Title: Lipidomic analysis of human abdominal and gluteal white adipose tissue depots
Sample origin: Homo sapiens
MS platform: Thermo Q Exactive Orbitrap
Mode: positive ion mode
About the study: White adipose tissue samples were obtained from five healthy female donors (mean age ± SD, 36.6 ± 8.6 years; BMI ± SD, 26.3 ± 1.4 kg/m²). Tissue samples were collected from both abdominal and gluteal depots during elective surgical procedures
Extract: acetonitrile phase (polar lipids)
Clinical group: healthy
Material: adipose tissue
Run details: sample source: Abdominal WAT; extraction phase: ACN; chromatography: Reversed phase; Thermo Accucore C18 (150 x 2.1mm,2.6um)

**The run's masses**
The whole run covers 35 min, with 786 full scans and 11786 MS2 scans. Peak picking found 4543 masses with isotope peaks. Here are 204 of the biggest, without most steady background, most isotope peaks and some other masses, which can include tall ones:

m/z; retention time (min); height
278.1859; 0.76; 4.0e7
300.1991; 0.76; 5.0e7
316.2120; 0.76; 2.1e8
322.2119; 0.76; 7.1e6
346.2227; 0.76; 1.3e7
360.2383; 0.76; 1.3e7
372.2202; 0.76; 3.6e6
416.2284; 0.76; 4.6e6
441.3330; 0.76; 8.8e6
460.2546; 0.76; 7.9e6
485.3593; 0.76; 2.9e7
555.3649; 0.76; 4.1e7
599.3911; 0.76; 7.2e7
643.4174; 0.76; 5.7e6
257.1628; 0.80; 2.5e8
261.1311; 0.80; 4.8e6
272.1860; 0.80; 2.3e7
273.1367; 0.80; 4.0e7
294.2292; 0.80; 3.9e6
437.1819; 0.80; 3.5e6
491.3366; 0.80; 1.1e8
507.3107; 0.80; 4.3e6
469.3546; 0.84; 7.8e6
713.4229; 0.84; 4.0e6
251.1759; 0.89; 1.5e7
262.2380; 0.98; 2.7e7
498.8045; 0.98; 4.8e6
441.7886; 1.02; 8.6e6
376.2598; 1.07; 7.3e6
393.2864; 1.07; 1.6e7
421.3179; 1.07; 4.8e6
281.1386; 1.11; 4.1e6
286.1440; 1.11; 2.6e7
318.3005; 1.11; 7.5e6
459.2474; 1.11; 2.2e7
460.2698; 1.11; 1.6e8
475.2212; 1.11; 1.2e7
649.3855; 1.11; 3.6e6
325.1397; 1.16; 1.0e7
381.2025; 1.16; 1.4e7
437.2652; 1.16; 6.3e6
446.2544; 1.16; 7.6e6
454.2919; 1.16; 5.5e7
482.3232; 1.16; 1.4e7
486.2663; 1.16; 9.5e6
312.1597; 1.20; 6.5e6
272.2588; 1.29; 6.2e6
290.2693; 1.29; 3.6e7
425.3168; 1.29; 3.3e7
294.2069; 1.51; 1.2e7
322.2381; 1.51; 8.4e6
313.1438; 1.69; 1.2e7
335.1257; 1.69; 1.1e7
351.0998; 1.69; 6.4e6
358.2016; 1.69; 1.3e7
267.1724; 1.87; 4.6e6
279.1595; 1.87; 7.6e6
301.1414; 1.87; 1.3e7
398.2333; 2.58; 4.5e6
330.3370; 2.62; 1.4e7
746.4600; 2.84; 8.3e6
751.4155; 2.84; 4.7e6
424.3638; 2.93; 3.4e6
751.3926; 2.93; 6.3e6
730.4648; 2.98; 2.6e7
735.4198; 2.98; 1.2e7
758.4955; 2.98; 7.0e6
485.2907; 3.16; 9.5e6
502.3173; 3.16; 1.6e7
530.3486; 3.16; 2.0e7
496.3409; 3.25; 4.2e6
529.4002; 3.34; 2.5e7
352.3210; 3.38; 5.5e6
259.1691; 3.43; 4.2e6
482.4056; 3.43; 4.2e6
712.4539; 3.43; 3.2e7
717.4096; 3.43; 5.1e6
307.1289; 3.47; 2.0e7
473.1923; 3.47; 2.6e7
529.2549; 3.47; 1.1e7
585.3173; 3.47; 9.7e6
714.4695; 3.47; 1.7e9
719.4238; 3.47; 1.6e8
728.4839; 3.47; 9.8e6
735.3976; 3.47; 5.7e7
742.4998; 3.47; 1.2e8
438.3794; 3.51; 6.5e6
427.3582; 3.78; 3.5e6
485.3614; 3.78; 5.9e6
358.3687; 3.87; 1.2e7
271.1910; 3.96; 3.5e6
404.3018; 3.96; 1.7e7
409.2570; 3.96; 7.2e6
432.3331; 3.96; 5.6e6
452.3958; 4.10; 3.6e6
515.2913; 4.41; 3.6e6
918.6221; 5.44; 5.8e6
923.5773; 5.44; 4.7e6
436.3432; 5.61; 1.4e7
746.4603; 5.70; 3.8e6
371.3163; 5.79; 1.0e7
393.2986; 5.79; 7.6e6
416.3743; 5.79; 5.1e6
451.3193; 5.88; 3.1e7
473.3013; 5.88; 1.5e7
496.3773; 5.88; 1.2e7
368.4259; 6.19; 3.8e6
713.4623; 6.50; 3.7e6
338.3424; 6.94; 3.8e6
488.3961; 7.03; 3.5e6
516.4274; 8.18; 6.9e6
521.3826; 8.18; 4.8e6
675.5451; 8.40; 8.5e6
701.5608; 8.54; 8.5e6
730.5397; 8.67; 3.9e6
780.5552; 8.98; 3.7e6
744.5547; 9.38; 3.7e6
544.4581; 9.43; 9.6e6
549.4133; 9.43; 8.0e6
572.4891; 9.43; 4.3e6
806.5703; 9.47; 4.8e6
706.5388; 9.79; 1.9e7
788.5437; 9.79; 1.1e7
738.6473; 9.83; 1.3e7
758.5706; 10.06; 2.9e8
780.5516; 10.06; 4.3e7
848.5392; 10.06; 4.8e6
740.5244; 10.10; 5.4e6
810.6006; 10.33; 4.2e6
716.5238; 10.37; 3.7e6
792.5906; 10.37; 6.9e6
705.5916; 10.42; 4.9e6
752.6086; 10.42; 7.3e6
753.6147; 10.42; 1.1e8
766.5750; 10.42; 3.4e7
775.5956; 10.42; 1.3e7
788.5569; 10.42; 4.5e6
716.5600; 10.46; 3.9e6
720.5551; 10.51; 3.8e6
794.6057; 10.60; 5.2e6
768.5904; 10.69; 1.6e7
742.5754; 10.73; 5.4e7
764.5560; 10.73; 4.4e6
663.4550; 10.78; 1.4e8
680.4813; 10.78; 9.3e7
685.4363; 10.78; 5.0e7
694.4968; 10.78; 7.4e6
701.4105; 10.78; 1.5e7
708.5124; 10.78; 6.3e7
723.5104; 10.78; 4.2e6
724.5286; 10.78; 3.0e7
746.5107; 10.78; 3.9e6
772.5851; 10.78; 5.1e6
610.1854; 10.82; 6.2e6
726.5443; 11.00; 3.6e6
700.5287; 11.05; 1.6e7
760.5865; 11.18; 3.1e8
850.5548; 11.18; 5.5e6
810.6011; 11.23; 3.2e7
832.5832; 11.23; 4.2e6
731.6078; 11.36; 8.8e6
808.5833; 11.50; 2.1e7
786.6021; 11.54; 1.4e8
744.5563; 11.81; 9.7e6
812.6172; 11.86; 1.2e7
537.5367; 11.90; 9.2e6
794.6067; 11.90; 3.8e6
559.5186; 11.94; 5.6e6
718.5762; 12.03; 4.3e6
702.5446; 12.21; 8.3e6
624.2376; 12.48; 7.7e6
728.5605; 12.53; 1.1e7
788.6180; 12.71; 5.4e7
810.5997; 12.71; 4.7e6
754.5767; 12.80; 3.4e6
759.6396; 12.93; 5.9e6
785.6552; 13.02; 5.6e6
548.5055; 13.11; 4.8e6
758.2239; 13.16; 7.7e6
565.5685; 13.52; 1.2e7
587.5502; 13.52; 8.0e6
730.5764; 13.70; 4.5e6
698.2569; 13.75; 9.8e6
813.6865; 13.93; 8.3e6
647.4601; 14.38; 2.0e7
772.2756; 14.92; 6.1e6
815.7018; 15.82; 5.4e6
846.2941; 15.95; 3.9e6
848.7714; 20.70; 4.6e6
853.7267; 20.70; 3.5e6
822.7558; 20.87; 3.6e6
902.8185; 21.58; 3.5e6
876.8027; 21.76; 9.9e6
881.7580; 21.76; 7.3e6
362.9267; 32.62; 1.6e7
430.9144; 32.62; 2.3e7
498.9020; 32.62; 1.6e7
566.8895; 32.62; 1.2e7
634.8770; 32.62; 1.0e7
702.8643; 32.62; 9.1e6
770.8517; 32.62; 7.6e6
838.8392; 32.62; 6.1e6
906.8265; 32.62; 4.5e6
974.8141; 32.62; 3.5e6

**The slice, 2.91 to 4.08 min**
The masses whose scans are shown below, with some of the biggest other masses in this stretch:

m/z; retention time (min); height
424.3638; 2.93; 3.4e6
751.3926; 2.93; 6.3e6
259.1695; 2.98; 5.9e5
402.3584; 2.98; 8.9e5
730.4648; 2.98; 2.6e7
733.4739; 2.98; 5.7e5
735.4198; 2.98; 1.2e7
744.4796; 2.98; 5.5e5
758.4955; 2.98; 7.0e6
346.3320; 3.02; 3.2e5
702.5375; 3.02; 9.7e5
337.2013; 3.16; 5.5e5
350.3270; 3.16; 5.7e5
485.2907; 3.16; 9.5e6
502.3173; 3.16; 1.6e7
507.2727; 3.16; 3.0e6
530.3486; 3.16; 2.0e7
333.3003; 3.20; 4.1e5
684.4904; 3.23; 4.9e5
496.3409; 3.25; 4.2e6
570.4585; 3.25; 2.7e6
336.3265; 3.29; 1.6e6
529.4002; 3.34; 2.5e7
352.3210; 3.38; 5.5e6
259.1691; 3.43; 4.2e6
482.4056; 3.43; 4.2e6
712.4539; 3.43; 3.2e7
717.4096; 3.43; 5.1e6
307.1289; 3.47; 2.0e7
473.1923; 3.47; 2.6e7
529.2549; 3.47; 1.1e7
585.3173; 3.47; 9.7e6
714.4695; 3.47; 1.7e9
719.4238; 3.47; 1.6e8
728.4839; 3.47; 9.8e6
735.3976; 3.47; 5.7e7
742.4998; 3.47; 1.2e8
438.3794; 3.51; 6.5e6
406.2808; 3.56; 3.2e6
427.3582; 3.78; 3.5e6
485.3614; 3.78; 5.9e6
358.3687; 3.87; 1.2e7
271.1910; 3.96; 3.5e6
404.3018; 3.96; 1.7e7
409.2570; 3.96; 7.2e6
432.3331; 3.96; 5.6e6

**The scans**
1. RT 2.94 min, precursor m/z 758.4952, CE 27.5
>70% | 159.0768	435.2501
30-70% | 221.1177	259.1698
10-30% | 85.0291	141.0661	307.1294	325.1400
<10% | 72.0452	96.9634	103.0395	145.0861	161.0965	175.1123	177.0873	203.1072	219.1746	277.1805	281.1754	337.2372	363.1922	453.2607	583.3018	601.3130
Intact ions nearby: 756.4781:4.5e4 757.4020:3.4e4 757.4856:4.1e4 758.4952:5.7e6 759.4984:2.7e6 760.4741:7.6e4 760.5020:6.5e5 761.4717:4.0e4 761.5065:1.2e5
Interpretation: Fragments with one fitting formula: 159.0768 C6H11N2O3+, 141.0661 C6H9N2O2+, 103.0395 C4H7O3+, 85.0291 C4H5O2+. No confident formula. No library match.

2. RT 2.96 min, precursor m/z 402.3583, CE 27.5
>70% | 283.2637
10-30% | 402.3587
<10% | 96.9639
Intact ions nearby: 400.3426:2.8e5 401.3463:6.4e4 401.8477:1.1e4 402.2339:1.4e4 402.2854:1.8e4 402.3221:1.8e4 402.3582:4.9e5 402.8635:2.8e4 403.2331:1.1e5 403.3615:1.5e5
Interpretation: Best ion formula, uncertain: C23H48NO4+. This scan alone may not settle the call. Estimated probability 0.88.
Peak formulas, by exact mass: 402.3587 C23H48NO4+ precursor; 283.2637 C18H35O2+

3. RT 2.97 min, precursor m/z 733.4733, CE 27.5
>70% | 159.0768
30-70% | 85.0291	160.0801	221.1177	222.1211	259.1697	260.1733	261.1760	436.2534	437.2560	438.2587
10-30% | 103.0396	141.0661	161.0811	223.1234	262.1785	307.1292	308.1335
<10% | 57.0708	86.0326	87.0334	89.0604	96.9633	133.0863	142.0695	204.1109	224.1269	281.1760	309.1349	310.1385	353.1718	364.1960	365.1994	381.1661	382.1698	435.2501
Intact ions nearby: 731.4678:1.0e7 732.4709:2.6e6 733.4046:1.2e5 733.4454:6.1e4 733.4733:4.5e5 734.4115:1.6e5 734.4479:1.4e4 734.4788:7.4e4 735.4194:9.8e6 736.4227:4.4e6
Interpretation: Fragments with one fitting formula: 159.0768 C6H11N2O3+, 141.0661 C6H9N2O2+, 133.0863 C6H13O3+, 103.0396 C4H7O3+, 89.0604 C4H9O2+, 85.0291 C4H5O2+. No confident formula. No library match.

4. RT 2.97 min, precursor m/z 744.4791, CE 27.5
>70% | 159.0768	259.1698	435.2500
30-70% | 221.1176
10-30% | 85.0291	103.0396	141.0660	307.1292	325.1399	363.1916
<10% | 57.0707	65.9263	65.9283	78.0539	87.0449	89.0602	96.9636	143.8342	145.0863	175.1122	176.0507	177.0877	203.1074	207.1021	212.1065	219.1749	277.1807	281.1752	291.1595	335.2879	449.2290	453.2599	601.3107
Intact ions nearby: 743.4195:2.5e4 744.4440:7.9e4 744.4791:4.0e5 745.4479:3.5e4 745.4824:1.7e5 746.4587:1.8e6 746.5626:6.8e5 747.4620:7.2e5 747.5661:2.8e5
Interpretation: Fragments with one fitting formula: 159.0768 C6H11N2O3+, 141.0660 C6H9N2O2+, 103.0396 C4H7O3+, 85.0291 C4H5O2+. No confident formula. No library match.

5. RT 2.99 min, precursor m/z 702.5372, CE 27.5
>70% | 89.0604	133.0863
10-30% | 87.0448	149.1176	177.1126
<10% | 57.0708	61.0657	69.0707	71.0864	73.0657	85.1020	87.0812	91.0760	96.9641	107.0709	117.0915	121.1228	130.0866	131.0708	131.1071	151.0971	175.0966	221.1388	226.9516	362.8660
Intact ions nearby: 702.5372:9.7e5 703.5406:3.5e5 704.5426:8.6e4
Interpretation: Best ion formula, uncertain: C35H76NO12+. Estimated probability 0.58.
Candidates for C35H72O12 [M+NH4]+, with the chance of each: CCCCCCCCCCCCCOCCOCCOCCOCCOCCOCCOCCOCCOCCOCCOCCO (41%); other (59%)
Peak formulas, by exact mass: 177.1126 C8H17O4+; 149.1176 C7H17O3+; 133.0863 C6H13O3+; 107.0709 C4H11O3+; 89.0604 C4H9O2+; 87.0812 C5H11O+; 87.0448 C4H7O2+; 69.0707 C5H9+

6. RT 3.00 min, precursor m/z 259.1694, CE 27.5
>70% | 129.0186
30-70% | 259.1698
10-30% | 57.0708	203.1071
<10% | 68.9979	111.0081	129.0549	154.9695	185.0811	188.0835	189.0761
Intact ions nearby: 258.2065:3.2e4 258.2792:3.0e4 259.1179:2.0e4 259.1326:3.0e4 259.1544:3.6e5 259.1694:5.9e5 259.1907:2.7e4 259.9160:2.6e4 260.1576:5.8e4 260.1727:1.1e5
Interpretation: Precursor loses C4H8 to 203.1071. No confident formula. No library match.

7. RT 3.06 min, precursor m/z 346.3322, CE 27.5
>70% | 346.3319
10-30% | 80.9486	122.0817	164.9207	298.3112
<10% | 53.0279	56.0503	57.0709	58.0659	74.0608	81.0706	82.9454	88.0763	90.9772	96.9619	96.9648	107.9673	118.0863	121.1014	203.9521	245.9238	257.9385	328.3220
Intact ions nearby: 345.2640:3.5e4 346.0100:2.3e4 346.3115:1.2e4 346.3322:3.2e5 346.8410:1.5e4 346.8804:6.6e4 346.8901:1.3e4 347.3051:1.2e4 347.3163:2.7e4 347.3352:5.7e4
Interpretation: Composition C20H44NO3+; not identified further. This ion alone may not settle the call. Estimated probability 0.92.
Peak formulas, by exact mass: 346.3319 C20H44NO3+ precursor; 328.3220 C20H42NO2+; 298.3112 C19H40NO+; 122.0817 C4H12NO3+; 121.1014 C9H13+; 118.0863 C5H12NO2+; 88.0763 C4H10NO+; 81.0706 C6H9+; 74.0608 C3H8NO+; 58.0659 C3H8N+; 57.0709 C4H9+; 56.0503 C3H6N+

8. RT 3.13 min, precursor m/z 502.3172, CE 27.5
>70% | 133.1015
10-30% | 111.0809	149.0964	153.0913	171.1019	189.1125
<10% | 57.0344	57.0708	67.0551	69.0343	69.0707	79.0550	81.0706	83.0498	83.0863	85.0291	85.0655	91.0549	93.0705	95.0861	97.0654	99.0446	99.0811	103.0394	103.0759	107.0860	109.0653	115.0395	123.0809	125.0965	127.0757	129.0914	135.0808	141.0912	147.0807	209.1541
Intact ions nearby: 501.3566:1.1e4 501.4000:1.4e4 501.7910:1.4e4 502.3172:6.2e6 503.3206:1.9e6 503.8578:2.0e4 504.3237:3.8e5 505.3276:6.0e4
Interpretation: [M+NH4]+ of C29H40O6; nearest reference CCCc1ccc(C2OC(C(O)CO)C3OC(c4ccc(CCC)cc4)OC(CCC)C3O2)cc1, or a close isomer.
Peak formulas, by exact mass: 189.1125 C9H17O4+; 171.1019 C9H15O3+; 153.0913 C9H13O2+; 149.0964 C10H13O+; 147.0807 C10H11O+; 133.1015 C10H13+; 109.0653 C7H9O+; 91.0549 C7H7+; 85.0655 C5H9O+; 79.0550 C6H7+

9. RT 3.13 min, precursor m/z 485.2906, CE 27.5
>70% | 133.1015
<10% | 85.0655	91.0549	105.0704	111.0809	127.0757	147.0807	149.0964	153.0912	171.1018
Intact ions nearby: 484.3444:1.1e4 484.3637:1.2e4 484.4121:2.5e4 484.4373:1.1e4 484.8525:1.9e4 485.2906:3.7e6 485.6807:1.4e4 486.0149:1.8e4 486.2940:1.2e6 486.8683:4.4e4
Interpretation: Elutes with scan 8, and the two masses fit one molecule, C29H40O6, as [M+NH4]+ there and [M+H]+ here. [M+H]+ of C29H40O6; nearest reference CCCc1ccc(C2OC(C(O)CO)C3OC(c4ccc(CCC)cc4)OC(CCC)C3O2)cc1, or a close isomer.
Peak formulas, by exact mass: 153.0912 C9H13O2+; 149.0964 C10H13O+; 147.0807 C10H11O+; 133.1015 C10H13+; 111.0809 C7H11O+; 105.0704 C8H9+; 91.0549 C7H7+

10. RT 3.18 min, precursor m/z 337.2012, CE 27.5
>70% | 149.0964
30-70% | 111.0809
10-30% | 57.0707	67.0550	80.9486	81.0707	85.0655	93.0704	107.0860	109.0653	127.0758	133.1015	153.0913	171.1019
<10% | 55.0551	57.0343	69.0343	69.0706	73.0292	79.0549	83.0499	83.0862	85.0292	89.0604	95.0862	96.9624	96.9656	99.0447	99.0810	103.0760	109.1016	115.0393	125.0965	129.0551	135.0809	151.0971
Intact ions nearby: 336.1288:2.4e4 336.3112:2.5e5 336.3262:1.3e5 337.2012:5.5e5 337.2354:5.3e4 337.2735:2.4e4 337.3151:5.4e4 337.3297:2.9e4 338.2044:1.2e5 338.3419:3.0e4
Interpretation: Likely formula C19H28O5 ([M+H]+, ion C19H29O5+). Estimated probability 0.91.
Peak formulas, by exact mass: 171.1019 C9H15O3+; 153.0913 C9H13O2+; 151.0971 C6H15O4+; 149.0964 C10H13O+; 135.0809 C9H11O+; 133.1015 C10H13+; 129.0551 C6H9O3+; 127.0758 C7H11O2+; 125.0965 C8H13O+; 115.0393 C5H7O3+; 111.0809 C7H11O+; 109.1016 C8H13+; 109.0653 C7H9O+; 107.0860 C8H11+; 103.0760 C5H11O2+; 99.0810 C6H11O+; 99.0447 C5H7O2+; 95.0862 C7H11+; 93.0704 C7H9+; 85.0655 C5H9O+; 85.0292 C4H5O2+; 83.0862 C6H11+; 83.0499 C5H7O+; 81.0707 C6H9+; 79.0549 C6H7+; 73.0292 C3H5O2+; 69.0706 C5H9+; 69.0343 C4H5O+; 67.0550 C5H7+; 57.0707 C4H9+; 57.0343 C3H5O+; 55.0551 C4H7+

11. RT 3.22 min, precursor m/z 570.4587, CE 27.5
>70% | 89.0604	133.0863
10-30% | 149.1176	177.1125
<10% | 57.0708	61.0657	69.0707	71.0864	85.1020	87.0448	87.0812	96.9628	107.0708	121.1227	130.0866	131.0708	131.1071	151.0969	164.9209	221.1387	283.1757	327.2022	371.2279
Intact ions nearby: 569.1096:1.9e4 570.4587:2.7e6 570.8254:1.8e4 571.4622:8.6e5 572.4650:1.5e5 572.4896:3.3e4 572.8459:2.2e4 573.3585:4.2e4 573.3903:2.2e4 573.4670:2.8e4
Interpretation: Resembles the [M+NH4]+ spectrum of Polidocanol (CCCCCCCCCCCCOCCOCCOCCOCCOCCOCCOCCOCCOCCO, m/z 600.4681); the precursor differs by -CH2O. 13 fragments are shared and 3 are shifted. Formula C29H60O9, [M+NH4]+. The scaffold is a hypothesis.
Peak formulas, by exact mass: 371.2279 C16H35O9+; 327.2022 C14H31O8+; 283.1757 C12H27O7+; 221.1387 C10H21O5+; 177.1125 C8H17O4+; 149.1176 C7H17O3+; 133.0863 C6H13O3+; 131.1071 C7H15O2+; 131.0708 C6H11O3+; 107.0708 C4H11O3+; 89.0604 C4H9O2+; 87.0812 C5H11O+; 87.0448 C4H7O2+; 85.1020 C6H13+; 71.0864 C5H11+; 69.0707 C5H9+; 61.0657 C3H9O+; 57.0708 C4H9+

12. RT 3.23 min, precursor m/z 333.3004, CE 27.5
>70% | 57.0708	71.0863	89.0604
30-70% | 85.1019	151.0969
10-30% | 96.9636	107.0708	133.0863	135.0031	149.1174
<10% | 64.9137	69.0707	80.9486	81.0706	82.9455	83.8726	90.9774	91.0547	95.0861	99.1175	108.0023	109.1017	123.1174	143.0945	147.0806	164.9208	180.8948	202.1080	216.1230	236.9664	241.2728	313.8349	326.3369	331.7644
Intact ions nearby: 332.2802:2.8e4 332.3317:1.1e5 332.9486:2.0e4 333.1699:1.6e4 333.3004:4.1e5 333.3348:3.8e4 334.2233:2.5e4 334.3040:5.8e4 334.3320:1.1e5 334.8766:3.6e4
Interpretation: [M+H]+ of C19H40O4; a weak lead is 2-[2-(2-tridecoxyethoxy)ethoxy]ethanol, CCCCCCCCCCCCCOCCOCCOCCO or something close to it. Estimated probability 0.51.
Candidates for C19H40O4 [M+H]+, with the chance of each: 2-[2-(2-tridecoxyethoxy)ethoxy]ethanol, CCCCCCCCCCCCCOCCOCCOCCO (38%); 2-[2-[2-(11-methyldodecoxy)ethoxy]ethoxy]ethanol, CC(C)CCCCCCCCCCOCCOCCOCCO (4%); other (58%)
Peak formulas, by exact mass: 151.0969 C6H15O4+; 149.1174 C7H17O3+; 123.1174 C9H15+; 109.1017 C8H13+; 107.0708 C4H11O3+; 95.0861 C7H11+; 85.1019 C6H13+; 81.0706 C6H9+; 71.0863 C5H11+; 69.0707 C5H9+; 57.0708 C4H9+

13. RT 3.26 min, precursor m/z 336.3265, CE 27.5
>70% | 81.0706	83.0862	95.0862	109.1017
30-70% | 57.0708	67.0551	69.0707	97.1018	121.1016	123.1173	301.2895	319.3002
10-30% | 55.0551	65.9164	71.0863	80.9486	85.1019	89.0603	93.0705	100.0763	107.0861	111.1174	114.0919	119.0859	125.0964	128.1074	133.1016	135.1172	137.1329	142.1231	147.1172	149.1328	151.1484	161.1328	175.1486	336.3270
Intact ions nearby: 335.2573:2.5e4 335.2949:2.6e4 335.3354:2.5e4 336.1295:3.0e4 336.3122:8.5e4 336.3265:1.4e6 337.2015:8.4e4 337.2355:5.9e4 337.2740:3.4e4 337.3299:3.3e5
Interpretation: Composition C22H42NO+; not identified further. Estimated probability 0.99.
Peak formulas, by exact mass: 336.3270 C22H42NO+ precursor; 319.3002 C22H39O+; 301.2895 C22H37+; 175.1486 C13H19+; 161.1328 C12H17+; 151.1484 C11H19+; 149.1328 C11H17+; 147.1172 C11H15+; 142.1231 C8H16NO+; 137.1329 C10H17+; 135.1172 C10H15+; 133.1016 C10H13+; 128.1074 C7H14NO+; 125.0964 C8H13O+; 123.1173 C9H15+; 121.1016 C9H13+; 119.0859 C9H11+; 114.0919 C6H12NO+; 111.1174 C8H15+; 109.1017 C8H13+; 107.0861 C8H11+; 100.0763 C5H10NO+; 97.1018 C7H13+; 95.0862 C7H11+; 93.0705 C7H9+; 85.1019 C6H13+; 83.0862 C6H11+; 81.0706 C6H9+; 71.0863 C5H11+; 69.0707 C5H9+; 67.0551 C5H7+; 57.0708 C4H9+; 55.0551 C4H7+

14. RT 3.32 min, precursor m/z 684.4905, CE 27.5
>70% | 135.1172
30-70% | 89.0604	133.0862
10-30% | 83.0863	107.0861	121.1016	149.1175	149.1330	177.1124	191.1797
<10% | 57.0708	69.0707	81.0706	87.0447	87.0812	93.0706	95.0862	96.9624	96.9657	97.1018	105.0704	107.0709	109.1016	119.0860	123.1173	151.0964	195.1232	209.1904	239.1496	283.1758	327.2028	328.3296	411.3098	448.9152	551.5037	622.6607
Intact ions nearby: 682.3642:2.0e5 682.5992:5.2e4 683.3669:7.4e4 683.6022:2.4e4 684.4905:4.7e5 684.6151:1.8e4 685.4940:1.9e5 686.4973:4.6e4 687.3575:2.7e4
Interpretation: Likely formula C34H66O12 ([M+NH4]+, ion C34H70NO12+). Estimated probability 0.70.
Candidates for C34H66O12 [M+NH4]+, with the chance of each: CC(C)CC(C)(C#CC(C)(CC(C)C)OCCOCCOCCOCCOCCO)OCCOCCOCCOCCOCCO (35%); other (65%)
Peak formulas, by exact mass: 283.1758 C12H27O7+; 239.1496 C10H23O6+; 195.1232 C8H19O5+; 191.1797 C14H23+; 177.1124 C8H17O4+; 149.1330 C11H17+; 149.1175 C7H17O3+; 135.1172 C10H15+; 133.0862 C6H13O3+; 121.1016 C9H13+; 109.1016 C8H13+; 107.0861 C8H11+; 107.0709 C4H11O3+; 95.0862 C7H11+; 93.0706 C7H9+; 89.0604 C4H9O2+; 87.0447 C4H7O2+; 83.0863 C6H11+; 81.0706 C6H9+; 69.0707 C5H9+; 57.0708 C4H9+

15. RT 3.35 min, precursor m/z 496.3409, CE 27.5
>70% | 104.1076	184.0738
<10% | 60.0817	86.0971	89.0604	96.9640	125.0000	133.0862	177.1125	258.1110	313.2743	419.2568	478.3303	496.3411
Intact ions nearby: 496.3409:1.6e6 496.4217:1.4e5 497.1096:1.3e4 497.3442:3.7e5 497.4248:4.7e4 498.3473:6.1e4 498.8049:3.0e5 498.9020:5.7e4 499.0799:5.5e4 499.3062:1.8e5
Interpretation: Fragments are those of a lysophosphatidylcholine. Mass fits LPC 16:0, C24H50NO7P, as [M+H]+. The spectrum gives chain length, not branching or attachment site.
Peak formulas, by exact mass: 496.3411 C24H51NO7P+ precursor; 478.3303 C24H49NO6P+; 184.0738 C5H15NO4P+; 104.1076 C5H14NO+; 86.0971 C5H12N+

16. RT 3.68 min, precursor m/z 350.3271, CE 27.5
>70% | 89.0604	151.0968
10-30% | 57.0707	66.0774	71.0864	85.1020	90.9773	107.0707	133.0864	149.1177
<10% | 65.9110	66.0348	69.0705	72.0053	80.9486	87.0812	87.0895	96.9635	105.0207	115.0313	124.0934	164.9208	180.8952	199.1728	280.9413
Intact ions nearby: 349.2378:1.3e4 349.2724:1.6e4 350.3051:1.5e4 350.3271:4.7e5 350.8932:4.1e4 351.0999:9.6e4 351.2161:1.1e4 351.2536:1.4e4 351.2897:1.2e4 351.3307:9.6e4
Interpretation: This mass peaks at the same time as that of scan 12, and the two masses fit one molecule, C19H40O4, as [M+H]+ there and [M+NH4]+ here. The ion is then C19H44NO4+.
Candidates for C19H40O4 [M+NH4]+, with the chance of each: 2-[2-(2-tridecoxyethoxy)ethoxy]ethanol, CCCCCCCCCCCCCOCCOCCOCCO (50%); 2-[2-(2-tridecan-2-yloxyethoxy)ethoxy]ethanol, CCCCCCCCCCCC(C)OCCOCCOCCO (9%); other (41%)
Peak formulas, by exact mass: 151.0968 C6H15O4+; 149.1177 C7H17O3+; 107.0707 C4H11O3+; 87.0812 C5H11O+; 85.1020 C6H13+; 71.0864 C5H11+; 57.0707 C4H9+

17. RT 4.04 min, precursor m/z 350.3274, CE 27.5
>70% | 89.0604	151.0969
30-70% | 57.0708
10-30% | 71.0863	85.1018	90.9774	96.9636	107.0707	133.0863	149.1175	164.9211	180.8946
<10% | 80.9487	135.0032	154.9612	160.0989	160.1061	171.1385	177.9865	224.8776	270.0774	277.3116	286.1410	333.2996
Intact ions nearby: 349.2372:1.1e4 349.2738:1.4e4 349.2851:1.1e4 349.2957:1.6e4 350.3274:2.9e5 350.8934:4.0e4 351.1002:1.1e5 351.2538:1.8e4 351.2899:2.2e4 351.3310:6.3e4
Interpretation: This mass peaks at the same time as that of scan 12, and the two masses fit one molecule, C19H40O4, as [M+H]+ there and [M+NH4]+ here. The ion is then C19H44NO4+.
Candidates for C19H40O4 [M+NH4]+, with the chance of each: 2-[2-(2-tridecoxyethoxy)ethoxy]ethanol, CCCCCCCCCCCCCOCCOCCOCCO (49%); 2-[2-(2-tridecan-2-yloxyethoxy)ethoxy]ethanol, CCCCCCCCCCCC(C)OCCOCCOCCO (5%); other (46%)
Peak formulas, by exact mass: 171.1385 C10H19O2+; 151.0969 C6H15O4+; 149.1175 C7H17O3+; 107.0707 C4H11O3+; 85.1018 C6H13+; 71.0863 C5H11+; 57.0708 C4H9+

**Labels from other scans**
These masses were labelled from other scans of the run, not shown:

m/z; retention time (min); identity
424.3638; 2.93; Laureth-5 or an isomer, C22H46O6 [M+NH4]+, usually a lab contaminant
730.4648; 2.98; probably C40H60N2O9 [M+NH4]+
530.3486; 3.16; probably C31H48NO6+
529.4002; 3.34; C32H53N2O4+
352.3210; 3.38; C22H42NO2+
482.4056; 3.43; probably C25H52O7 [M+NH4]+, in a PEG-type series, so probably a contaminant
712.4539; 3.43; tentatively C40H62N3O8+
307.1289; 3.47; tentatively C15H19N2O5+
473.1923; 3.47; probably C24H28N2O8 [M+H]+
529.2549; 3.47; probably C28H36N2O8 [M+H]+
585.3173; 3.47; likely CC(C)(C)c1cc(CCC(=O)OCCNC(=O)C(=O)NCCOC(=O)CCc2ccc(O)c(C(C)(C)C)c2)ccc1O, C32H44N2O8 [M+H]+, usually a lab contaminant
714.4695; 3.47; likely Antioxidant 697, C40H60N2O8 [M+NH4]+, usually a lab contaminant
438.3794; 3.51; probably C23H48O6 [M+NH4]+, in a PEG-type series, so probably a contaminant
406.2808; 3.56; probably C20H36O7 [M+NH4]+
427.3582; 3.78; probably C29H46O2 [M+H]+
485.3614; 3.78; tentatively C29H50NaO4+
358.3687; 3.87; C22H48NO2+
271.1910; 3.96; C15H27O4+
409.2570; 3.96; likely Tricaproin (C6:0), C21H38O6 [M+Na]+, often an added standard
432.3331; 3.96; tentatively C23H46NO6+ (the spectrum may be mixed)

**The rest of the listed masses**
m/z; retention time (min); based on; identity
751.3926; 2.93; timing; probably [M+K]+ of the molecule that gives 730.4648 (C40H60N2O9)
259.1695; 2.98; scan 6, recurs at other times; unlabelled (perhaps background, or a peak's tail)
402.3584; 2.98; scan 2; tentatively C23H48NO4+
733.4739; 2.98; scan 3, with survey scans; probably an isotope peak of 730.4648
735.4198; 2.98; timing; probably [M+Na]+ of the molecule that gives 730.4648 (C40H60N2O9)
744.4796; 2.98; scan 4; unlabelled
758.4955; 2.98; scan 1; unlabelled
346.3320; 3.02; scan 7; probably C20H44NO3+
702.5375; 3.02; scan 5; tentatively C35H76NO12+
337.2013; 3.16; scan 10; probably C19H28O5 [M+H]+
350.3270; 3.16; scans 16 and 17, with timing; probably [M+NH4]+ of the molecule that gives 333.3003 (tentatively 2-[2-(2-tridecoxyethoxy)ethoxy]ethanol or an isomer), usually a lab contaminant
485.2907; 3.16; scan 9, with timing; probably [M+H]+ of the molecule that gives 502.3173 (C29H40O6)
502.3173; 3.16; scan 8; tentatively CCCc1ccc(C2OC(C(O)CO)C3OC(c4ccc(CCC)cc4)OC(CCC)C3O2)cc1 or an isomer, C29H40O6 [M+NH4]+
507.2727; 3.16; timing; probably [M+Na]+ of the molecule that gives 502.3173 (C29H40O6)
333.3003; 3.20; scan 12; tentatively 2-[2-(2-tridecoxyethoxy)ethoxy]ethanol or an isomer, C19H40O4 [M+H]+, usually a lab contaminant
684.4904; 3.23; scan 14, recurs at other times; probably C34H66O12 [M+NH4]+ (perhaps background, or a peak's tail)
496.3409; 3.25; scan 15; LPC 16:0, C24H50NO7P [M+H]+
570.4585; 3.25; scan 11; probably C29H60O9 [M+NH4]+, in a PEG-type series, so probably a contaminant
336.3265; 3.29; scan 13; C22H42NO+
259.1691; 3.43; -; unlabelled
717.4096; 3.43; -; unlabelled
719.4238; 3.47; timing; probably [M+Na]+ of the molecule that gives 714.4695 (likely Antioxidant 697), usually a lab contaminant
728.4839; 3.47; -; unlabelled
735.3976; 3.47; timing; probably [M+K]+ of the molecule that gives 714.4695 (likely Antioxidant 697), usually a lab contaminant
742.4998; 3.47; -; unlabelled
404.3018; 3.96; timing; probably [M+NH4]+ of the molecule that gives 409.2570 (likely Tricaproin (C6:0)), often an added standard

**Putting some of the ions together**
- At 2.98 min, 3 masses probably come from one molecule, C40H60N2O9: 730.4648 [M+NH4]+, 735.4198 [M+Na]+ and 751.3926 [M+K]+.
- At 3.16 min, 3 masses probably come from one molecule, tentatively CCCc1ccc(C2OC(C(O)CO)C3OC(c4ccc(CCC)cc4)OC(CCC)C3O2)cc1 or an isomer (C29H40O6): 502.3173 [M+NH4]+, 485.2907 [M+H]+ and 507.2727 [M+Na]+.
- At 3.20 min, 2 masses probably come from one molecule, tentatively 2-[2-(2-tridecoxyethoxy)ethoxy]ethanol or an isomer (C19H40O4), usually a lab contaminant: 333.3003 [M+H]+ and 350.3270 [M+NH4]+.
- At 3.47 min, 3 masses probably come from one molecule, likely Antioxidant 697 (C40H60N2O8), usually a lab contaminant: 714.4695 [M+NH4]+, 719.4238 [M+Na]+ and 735.3976 [M+K]+.
- At 3.96 min, 2 masses probably come from one molecule, likely Tricaproin (C6:0) (C21H38O6), often an added standard: 409.2570 [M+Na]+ and 404.3018 [M+NH4]+.